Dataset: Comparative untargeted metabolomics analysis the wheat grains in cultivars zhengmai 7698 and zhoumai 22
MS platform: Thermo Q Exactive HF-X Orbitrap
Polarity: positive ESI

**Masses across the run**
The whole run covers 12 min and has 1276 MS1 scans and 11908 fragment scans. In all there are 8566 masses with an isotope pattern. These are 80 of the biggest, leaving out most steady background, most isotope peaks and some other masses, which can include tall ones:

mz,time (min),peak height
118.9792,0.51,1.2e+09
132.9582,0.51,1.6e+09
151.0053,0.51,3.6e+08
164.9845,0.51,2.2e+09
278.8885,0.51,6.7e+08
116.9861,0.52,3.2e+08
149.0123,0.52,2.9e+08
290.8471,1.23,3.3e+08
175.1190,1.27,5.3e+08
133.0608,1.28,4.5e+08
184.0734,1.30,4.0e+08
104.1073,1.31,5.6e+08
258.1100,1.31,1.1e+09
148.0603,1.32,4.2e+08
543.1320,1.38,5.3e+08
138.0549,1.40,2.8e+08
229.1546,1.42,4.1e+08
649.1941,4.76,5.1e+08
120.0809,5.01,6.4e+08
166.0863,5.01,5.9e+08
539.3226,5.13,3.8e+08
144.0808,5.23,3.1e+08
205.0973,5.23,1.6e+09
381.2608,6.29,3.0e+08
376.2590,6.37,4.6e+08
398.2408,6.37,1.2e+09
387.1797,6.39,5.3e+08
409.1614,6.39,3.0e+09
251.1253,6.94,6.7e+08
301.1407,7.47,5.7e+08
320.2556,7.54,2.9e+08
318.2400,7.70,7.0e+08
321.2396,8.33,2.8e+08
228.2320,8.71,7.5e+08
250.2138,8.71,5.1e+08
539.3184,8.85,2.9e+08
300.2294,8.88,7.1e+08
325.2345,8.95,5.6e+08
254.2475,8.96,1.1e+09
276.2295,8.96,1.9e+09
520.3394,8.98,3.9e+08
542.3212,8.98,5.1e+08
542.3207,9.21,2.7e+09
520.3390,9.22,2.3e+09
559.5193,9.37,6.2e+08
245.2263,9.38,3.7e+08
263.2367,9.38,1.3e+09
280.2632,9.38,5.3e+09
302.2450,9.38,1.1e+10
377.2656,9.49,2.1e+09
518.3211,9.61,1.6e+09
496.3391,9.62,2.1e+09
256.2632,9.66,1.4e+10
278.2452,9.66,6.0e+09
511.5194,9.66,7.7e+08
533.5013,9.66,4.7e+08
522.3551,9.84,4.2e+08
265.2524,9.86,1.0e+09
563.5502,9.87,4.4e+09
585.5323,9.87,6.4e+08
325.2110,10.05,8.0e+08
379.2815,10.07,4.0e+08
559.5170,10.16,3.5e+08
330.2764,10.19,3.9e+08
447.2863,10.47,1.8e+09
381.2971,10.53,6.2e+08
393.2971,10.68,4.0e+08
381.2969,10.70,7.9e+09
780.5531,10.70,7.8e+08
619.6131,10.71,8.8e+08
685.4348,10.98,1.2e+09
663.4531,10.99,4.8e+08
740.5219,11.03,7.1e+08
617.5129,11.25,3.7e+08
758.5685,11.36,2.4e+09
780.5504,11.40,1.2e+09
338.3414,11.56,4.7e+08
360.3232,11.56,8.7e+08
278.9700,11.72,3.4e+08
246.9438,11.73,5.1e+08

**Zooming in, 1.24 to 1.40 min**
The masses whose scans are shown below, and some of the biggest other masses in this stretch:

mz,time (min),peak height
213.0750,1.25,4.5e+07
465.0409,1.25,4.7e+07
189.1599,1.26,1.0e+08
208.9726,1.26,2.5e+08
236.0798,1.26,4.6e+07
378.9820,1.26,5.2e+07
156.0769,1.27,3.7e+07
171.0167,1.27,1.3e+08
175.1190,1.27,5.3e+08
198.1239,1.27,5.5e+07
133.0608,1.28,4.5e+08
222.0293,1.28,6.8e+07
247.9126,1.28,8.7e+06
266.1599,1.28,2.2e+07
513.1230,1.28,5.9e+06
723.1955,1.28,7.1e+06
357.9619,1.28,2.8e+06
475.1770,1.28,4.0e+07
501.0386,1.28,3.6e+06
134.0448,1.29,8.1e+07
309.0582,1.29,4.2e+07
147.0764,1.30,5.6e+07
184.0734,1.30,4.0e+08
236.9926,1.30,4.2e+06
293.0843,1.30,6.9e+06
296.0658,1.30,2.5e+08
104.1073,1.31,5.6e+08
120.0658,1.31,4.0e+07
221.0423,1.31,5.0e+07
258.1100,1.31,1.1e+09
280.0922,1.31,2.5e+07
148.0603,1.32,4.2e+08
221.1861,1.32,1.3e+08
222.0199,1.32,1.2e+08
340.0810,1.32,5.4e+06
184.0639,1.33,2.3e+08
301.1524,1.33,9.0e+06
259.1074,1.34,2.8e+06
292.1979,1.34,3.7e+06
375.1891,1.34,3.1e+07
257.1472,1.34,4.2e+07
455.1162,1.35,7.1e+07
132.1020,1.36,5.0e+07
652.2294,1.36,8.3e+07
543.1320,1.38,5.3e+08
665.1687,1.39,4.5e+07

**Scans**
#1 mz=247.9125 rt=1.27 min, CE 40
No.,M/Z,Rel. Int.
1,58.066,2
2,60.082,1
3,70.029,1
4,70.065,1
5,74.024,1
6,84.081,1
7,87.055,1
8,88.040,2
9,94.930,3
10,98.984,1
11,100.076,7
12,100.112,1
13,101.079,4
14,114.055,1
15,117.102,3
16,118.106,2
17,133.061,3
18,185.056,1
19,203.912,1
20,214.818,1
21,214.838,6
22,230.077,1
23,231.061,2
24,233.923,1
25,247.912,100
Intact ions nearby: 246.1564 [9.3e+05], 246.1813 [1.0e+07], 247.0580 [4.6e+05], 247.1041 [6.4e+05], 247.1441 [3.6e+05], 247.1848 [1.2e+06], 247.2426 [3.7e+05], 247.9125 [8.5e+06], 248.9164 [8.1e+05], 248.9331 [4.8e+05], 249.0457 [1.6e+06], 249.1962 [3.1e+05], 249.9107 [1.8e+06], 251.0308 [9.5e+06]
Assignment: Unknown.

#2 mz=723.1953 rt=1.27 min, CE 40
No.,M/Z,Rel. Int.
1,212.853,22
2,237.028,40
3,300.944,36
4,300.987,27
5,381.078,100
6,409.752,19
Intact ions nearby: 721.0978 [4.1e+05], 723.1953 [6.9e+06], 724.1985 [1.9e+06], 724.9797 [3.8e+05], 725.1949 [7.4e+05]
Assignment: Tentative composition C24H44KO22+. Another ion of the same compound would help confirm this. (p = 0.72).
Annotated peaks:
- 381.078 C24H13O5+

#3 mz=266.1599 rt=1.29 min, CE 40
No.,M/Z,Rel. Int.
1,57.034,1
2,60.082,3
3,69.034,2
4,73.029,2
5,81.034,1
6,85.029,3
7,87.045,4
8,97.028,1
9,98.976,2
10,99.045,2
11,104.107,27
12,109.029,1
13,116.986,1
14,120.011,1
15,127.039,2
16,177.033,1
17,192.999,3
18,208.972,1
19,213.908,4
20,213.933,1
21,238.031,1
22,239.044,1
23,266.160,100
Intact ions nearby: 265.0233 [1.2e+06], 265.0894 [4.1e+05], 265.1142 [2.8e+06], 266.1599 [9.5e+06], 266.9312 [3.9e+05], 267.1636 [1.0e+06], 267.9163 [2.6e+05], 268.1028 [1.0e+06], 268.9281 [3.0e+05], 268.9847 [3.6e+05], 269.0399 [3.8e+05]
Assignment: C11H24NO6+; most likely C11H24NO6 as [M]+. No structure assigned. (p = 0.87). Class: Organooxygen compounds.
Candidates for C11H24NO6 [M]+, with the chance of each:
- C[N+](C)(C)CCOC1OC(CO)C(O)C(O)C1O, p=0.52
- C[N+](C)(C)CCOCC1OC(O)C(O)C(O)C1O, p=0.07
- not listed, p=0.41
Annotated peaks:
- 266.160 precursor
- 127.039 C6H7O3+
- 104.107 C5H14NO+
- 99.045 C5H7O2+
- 87.045 C4H7O2+
- 85.029 C4H5O2+
- 73.029 C3H5O2+
- 69.034 C4H5O+
- 60.082 C3H10N+

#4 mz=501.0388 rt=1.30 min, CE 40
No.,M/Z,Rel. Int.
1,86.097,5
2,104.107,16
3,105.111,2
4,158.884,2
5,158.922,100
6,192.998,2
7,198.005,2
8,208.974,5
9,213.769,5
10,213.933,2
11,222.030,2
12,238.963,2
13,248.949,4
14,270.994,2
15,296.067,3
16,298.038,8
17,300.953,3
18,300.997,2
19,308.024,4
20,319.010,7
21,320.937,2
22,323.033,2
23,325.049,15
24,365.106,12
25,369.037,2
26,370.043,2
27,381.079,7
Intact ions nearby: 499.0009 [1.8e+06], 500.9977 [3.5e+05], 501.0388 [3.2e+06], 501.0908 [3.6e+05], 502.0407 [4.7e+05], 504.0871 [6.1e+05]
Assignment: Reads as inorganic or metal-containing ion. (p = 0.80)

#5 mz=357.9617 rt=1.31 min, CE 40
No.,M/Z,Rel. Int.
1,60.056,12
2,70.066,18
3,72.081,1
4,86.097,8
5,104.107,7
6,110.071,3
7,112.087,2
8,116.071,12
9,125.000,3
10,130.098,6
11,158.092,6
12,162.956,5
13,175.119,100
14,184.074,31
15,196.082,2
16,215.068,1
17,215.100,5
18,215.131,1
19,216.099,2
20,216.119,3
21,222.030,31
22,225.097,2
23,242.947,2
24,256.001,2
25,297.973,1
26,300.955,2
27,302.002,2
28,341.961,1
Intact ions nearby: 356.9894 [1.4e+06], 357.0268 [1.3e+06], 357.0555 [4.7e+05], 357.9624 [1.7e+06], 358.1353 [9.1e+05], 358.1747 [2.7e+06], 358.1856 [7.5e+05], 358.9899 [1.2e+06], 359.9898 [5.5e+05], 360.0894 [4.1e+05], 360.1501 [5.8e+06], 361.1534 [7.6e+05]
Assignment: Fragments with one fitting formula: 130.098 C5H12N3O+, 116.071 C5H10NO2+, 104.107 C5H14NO+, 86.097 C5H12N+, 70.066 C4H8N+. The spectrum may be mixed.

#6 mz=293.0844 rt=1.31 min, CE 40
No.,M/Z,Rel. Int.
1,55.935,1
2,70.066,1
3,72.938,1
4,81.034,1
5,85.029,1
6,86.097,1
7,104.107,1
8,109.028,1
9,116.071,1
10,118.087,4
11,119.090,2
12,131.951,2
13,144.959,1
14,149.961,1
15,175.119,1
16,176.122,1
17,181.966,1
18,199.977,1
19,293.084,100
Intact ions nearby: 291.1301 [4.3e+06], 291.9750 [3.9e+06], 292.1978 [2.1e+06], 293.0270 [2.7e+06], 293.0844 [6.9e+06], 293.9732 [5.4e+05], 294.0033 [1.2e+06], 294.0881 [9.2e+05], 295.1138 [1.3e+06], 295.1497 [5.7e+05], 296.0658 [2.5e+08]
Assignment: Probably not a sample metabolite as such: iron adduct ion, FeC11H24NO2Cl+. (p = 0.58)

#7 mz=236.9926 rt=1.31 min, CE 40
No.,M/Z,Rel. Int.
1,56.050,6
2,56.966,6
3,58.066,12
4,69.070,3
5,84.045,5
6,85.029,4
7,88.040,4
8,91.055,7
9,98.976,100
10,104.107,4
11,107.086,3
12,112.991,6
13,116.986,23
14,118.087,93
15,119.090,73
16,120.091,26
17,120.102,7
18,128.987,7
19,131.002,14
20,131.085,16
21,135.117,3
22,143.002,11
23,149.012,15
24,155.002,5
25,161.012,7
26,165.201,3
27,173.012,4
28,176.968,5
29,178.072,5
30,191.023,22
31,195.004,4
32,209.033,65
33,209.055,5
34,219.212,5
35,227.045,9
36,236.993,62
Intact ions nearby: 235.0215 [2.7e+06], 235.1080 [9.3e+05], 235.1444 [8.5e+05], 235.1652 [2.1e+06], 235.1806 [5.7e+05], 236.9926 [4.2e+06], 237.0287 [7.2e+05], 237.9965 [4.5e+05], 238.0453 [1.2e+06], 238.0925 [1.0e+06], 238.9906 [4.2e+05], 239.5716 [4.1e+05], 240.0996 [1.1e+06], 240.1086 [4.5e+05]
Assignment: Fragments with one fitting formula: 84.045 C4H6NO+, 56.050 C3H6N+.

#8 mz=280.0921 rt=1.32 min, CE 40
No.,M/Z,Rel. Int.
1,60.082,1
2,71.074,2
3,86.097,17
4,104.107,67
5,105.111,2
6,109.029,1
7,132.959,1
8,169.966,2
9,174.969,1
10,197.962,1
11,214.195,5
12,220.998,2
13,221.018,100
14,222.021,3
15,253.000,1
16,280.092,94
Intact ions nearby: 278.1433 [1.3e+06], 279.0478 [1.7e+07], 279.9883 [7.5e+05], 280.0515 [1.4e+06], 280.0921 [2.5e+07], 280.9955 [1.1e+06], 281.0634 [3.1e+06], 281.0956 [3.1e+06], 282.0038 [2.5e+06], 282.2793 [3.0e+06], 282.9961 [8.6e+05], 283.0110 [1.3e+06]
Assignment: Best structure, with high confidence: Glycero-3-phosphocholine, C[N+](C)(C)CCOP(=O)([O-])OCC(O)CO (C8H20NO6P, [M+Na]+). (p = 0.98). Class: Glycerophospholipids.
Candidates for C8H20NO6P [M+Na]+, with the chance of each:
- Glycero-3-phosphocholine, C[N+](C)(C)CCOP(=O)([O-])OCC(O)CO, p=0.98
- not listed, p=0.02
Annotated peaks:
- 280.092 precursor
- 221.018 C5H11NaO6P+ (*CCOP(=O)([O-])OCC(O)CO)
- 104.107 C5H14NO+ choline
- 86.097 C5H12N+

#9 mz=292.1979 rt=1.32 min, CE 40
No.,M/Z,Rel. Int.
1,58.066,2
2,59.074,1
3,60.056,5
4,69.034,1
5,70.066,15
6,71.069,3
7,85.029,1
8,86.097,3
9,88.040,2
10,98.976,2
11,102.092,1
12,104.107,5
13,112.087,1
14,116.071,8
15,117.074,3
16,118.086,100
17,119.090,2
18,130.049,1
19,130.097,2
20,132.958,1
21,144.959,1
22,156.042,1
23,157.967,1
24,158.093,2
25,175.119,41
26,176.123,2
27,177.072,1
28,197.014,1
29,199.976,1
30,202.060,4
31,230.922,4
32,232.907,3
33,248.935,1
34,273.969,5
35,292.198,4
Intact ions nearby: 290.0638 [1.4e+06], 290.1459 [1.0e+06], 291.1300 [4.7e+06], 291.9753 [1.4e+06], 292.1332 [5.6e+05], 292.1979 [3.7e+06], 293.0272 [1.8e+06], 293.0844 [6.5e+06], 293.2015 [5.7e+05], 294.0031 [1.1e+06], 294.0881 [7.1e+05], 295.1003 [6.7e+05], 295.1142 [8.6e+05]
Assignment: Fragments with one fitting formula: 118.086 C5H12NO2+, 116.071 C5H10NO2+, 70.066 C4H8N+.

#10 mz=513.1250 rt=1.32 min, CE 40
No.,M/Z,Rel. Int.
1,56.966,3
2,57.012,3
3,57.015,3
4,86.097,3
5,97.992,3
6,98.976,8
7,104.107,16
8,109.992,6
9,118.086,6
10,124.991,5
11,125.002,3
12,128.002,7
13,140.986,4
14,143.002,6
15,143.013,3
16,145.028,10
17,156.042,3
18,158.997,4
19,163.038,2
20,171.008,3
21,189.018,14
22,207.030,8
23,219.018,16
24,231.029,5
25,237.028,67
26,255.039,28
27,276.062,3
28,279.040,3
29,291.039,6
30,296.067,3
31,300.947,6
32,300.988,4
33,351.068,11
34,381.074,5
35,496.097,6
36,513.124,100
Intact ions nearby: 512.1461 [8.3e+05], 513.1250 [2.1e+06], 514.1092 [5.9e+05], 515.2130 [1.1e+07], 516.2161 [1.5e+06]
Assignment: Neutral losses: C12H20O10 to 189.018. Fragments with one fitting formula: 118.086 C5H12NO2+, 104.107 C5H14NO+.

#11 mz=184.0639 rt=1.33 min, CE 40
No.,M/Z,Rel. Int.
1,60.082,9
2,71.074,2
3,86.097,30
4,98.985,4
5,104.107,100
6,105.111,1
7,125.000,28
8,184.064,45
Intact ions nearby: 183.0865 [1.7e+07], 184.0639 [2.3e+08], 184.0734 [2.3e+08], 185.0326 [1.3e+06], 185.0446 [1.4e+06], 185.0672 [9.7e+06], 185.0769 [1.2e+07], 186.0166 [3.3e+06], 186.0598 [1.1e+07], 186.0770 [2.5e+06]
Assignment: [M+H]+ of C5H13NO4S, probably choline sulfate, C[N+](C)(C)CCOS(=O)(=O)[O-]. (p = 0.74) Class: Organic sulfuric acids and derivatives. The spectrum may be mixed.
Candidates for C5H13NO4S [M+H]+, with the chance of each:
- choline sulfate, C[N+](C)(C)CCOS(=O)(=O)[O-], p=0.74
- not listed, p=0.26
Annotated peaks:
- 184.064 precursor
- 104.107 C5H14NO+ choline
- 86.097 C5H12N+ loss of H2O4S
- 60.082 C3H10N+ protonated trimethylamine

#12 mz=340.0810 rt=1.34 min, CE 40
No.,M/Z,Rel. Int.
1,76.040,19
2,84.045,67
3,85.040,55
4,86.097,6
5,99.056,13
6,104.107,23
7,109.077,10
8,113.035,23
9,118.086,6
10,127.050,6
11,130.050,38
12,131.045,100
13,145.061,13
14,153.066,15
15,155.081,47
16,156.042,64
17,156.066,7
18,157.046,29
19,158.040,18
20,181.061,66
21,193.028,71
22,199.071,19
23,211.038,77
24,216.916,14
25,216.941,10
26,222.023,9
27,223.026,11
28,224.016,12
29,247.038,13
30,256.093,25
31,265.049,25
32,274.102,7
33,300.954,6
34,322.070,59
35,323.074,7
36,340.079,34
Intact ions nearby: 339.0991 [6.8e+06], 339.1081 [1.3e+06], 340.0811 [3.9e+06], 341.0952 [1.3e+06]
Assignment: [M+H]+ of C10H17N3O8S; probably NC(CCC(=O)NC(CS(=O)O)C(=O)NCC(=O)O)C(=O)O or a near isomer. (p = 0.71). Class: Carboxylic acids and derivatives.
Annotated peaks:
- 340.079 precursor
- 322.070 C10H16N3O7S+ loss of H2O
- 265.049 C8H13N2O6S+ loss of C2H5NO2
- 256.093 C10H14N3O5+
- 247.038 C8H11N2O5S+ loss of C2H7NO3
- 224.016 C4H6N3O8+
- 211.038 C5H11N2O5S+
- 199.071 C8H11N2O4+
- 193.028 C5H9N2O4S+
- 181.061 C8H9N2O3+
- 156.066 C7H10NO3+
- 156.042 C7H8O4+•
- 155.081 C7H11N2O2+
- 153.066 C7H9N2O2+
- 145.061 C5H9N2O3+
- 131.045 C4H7N2O3+
- 130.050 C5H8NO3+
- 127.050 C5H7N2O2+
- 118.086 C5H12NO2+
- 113.035 C4H5N2O2+
- 109.077 C6H9N2+
- 104.107 C5H14NO+
- 99.056 C4H7N2O+
- 86.097 C5H12N+
- 85.040 C3H5N2O+
- 84.045 C4H6NO+
- 76.040 C2H6NO2+

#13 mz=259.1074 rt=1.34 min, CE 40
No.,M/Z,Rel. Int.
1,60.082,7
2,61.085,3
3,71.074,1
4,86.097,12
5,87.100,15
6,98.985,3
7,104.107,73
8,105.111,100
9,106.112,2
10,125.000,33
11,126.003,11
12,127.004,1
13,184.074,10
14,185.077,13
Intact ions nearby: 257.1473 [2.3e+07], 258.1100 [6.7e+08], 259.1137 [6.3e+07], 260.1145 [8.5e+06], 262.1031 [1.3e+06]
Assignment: Fragments with one fitting formula: 104.107 C5H14NO+, 86.097 C5H12N+, 60.082 C3H10N+. The spectrum may be mixed.

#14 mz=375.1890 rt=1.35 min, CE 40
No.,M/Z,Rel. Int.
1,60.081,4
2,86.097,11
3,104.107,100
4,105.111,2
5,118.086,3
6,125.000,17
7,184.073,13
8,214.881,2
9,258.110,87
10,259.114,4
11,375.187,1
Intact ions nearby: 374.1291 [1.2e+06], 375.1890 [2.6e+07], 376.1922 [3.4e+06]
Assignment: Tentative formulas, best first: C13H32N2O8P+ 0.57. Top candidate: [M+H]+ of C13H31N2O8P. Assuming C13H32N2O8P+: fragments: 258.110 C8H21NO6P+, 184.073 C5H15NO4P+, 125.000 C2H6O4P+, 104.107 C5H14NO+, 86.097 C5H12N+, 60.081 C3H10N+.

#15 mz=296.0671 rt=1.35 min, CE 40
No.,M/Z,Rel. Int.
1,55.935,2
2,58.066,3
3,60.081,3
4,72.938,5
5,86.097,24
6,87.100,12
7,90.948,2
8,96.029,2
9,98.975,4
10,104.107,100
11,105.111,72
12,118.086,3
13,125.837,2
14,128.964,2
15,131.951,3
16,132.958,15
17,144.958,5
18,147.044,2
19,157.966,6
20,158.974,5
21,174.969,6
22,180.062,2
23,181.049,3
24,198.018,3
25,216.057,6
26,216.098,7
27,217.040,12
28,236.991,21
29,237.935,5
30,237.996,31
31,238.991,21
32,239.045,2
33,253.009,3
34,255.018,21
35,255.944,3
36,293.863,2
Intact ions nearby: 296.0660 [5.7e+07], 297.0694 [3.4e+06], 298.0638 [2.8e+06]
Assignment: Comes out with scan 8, and the two masses fit one molecule, C8H20NO6P, as [M+Na]+ there and [M+K]+ here. That would make the ion C8H20KNO6P+.

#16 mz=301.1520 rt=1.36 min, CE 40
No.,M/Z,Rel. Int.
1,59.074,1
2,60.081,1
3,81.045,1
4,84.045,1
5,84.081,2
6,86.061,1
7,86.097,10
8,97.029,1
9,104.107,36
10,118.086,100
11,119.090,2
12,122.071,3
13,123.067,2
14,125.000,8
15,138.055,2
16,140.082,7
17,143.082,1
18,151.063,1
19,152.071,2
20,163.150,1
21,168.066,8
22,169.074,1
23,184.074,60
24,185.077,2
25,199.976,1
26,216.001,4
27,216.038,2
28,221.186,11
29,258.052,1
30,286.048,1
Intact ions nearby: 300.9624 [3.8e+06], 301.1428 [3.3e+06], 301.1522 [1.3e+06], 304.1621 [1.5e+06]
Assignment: Fragments with one fitting formula: 140.082 C6H10N3O+, 118.086 C5H12NO2+, 104.107 C5H14NO+, 86.097 C5H12N+. Tentative formulas, best first: C10H26N2O6P+ 0.11. The spectrum may be mixed.

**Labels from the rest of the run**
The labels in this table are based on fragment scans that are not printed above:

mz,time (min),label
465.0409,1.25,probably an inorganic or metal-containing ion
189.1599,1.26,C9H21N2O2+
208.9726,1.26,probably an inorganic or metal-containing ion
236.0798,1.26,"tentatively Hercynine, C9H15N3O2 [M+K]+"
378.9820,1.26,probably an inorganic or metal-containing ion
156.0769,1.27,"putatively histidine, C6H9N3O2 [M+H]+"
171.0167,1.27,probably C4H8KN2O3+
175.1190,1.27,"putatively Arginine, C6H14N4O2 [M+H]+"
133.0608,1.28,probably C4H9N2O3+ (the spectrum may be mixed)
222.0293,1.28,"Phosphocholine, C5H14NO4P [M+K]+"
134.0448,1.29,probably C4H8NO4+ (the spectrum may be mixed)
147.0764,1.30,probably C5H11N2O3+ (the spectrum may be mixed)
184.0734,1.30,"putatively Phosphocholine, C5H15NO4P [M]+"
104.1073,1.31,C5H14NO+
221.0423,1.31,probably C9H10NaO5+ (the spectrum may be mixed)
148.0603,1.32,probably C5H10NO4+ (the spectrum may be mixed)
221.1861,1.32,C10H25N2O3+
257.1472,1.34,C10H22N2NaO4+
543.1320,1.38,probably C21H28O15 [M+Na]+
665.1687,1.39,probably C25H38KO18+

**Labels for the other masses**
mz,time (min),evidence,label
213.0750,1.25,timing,probably [M+K]+ of the molecule that gives 175.1190 (putatively Arginine)
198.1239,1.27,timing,probably [M+H]+ of the molecule that gives 236.0798 (tentatively Hercynine)
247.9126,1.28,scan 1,unassigned
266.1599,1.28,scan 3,probably C11H24NO6 [M]+
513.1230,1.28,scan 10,unassigned
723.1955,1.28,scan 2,tentatively C24H44KO22+
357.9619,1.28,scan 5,unassigned
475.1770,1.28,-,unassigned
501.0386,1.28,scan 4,probably an inorganic or metal-containing ion
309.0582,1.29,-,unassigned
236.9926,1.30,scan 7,unassigned
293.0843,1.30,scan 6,probably an iron adduct ion
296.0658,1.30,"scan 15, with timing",probably [M+K]+ of the molecule that gives 280.0922 (Glycero-3-phosphocholine)
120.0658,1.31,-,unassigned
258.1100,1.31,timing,probably [M+H]+ of the molecule that gives 280.0922 (Glycero-3-phosphocholine)
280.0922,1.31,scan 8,"Glycero-3-phosphocholine, C8H20NO6P [M+Na]+"
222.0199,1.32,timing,probably [M+K]+ of the molecule that gives 184.0639 (likely choline sulfate)
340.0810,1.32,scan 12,"likely NC(CCC(=O)NC(CS(=O)O)C(=O)NCC(=O)O)C(=O)O or an isomer, C10H17N3O8S [M+H]+"
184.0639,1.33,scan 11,"likely choline sulfate, C5H13NO4S [M+H]+ (the spectrum may be mixed)"
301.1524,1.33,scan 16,unassigned
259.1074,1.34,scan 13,unassigned
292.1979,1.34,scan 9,unassigned
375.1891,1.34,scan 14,unassigned
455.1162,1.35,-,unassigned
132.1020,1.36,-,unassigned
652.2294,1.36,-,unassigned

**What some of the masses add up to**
- At 1.26 min, 2 masses probably come from one molecule, tentatively Hercynine (C9H15N3O2): 236.0798 [M+K]+ and 198.1239 [M+H]+.
- At 1.27 min, 2 masses probably come from one molecule, putatively Arginine (C6H14N4O2): 175.1190 [M+H]+ and 213.0750 [M+K]+.
- At 1.31 min, 3 masses probably come from one molecule, Glycero-3-phosphocholine (C8H20NO6P): 280.0922 [M+Na]+, 258.1100 [M+H]+ and 296.0658 [M+K]+.
- At 1.33 min, 2 masses probably come from one molecule, likely choline sulfate (C5H13NO4S): 184.0639 [M+H]+ and 222.0199 [M+K]+.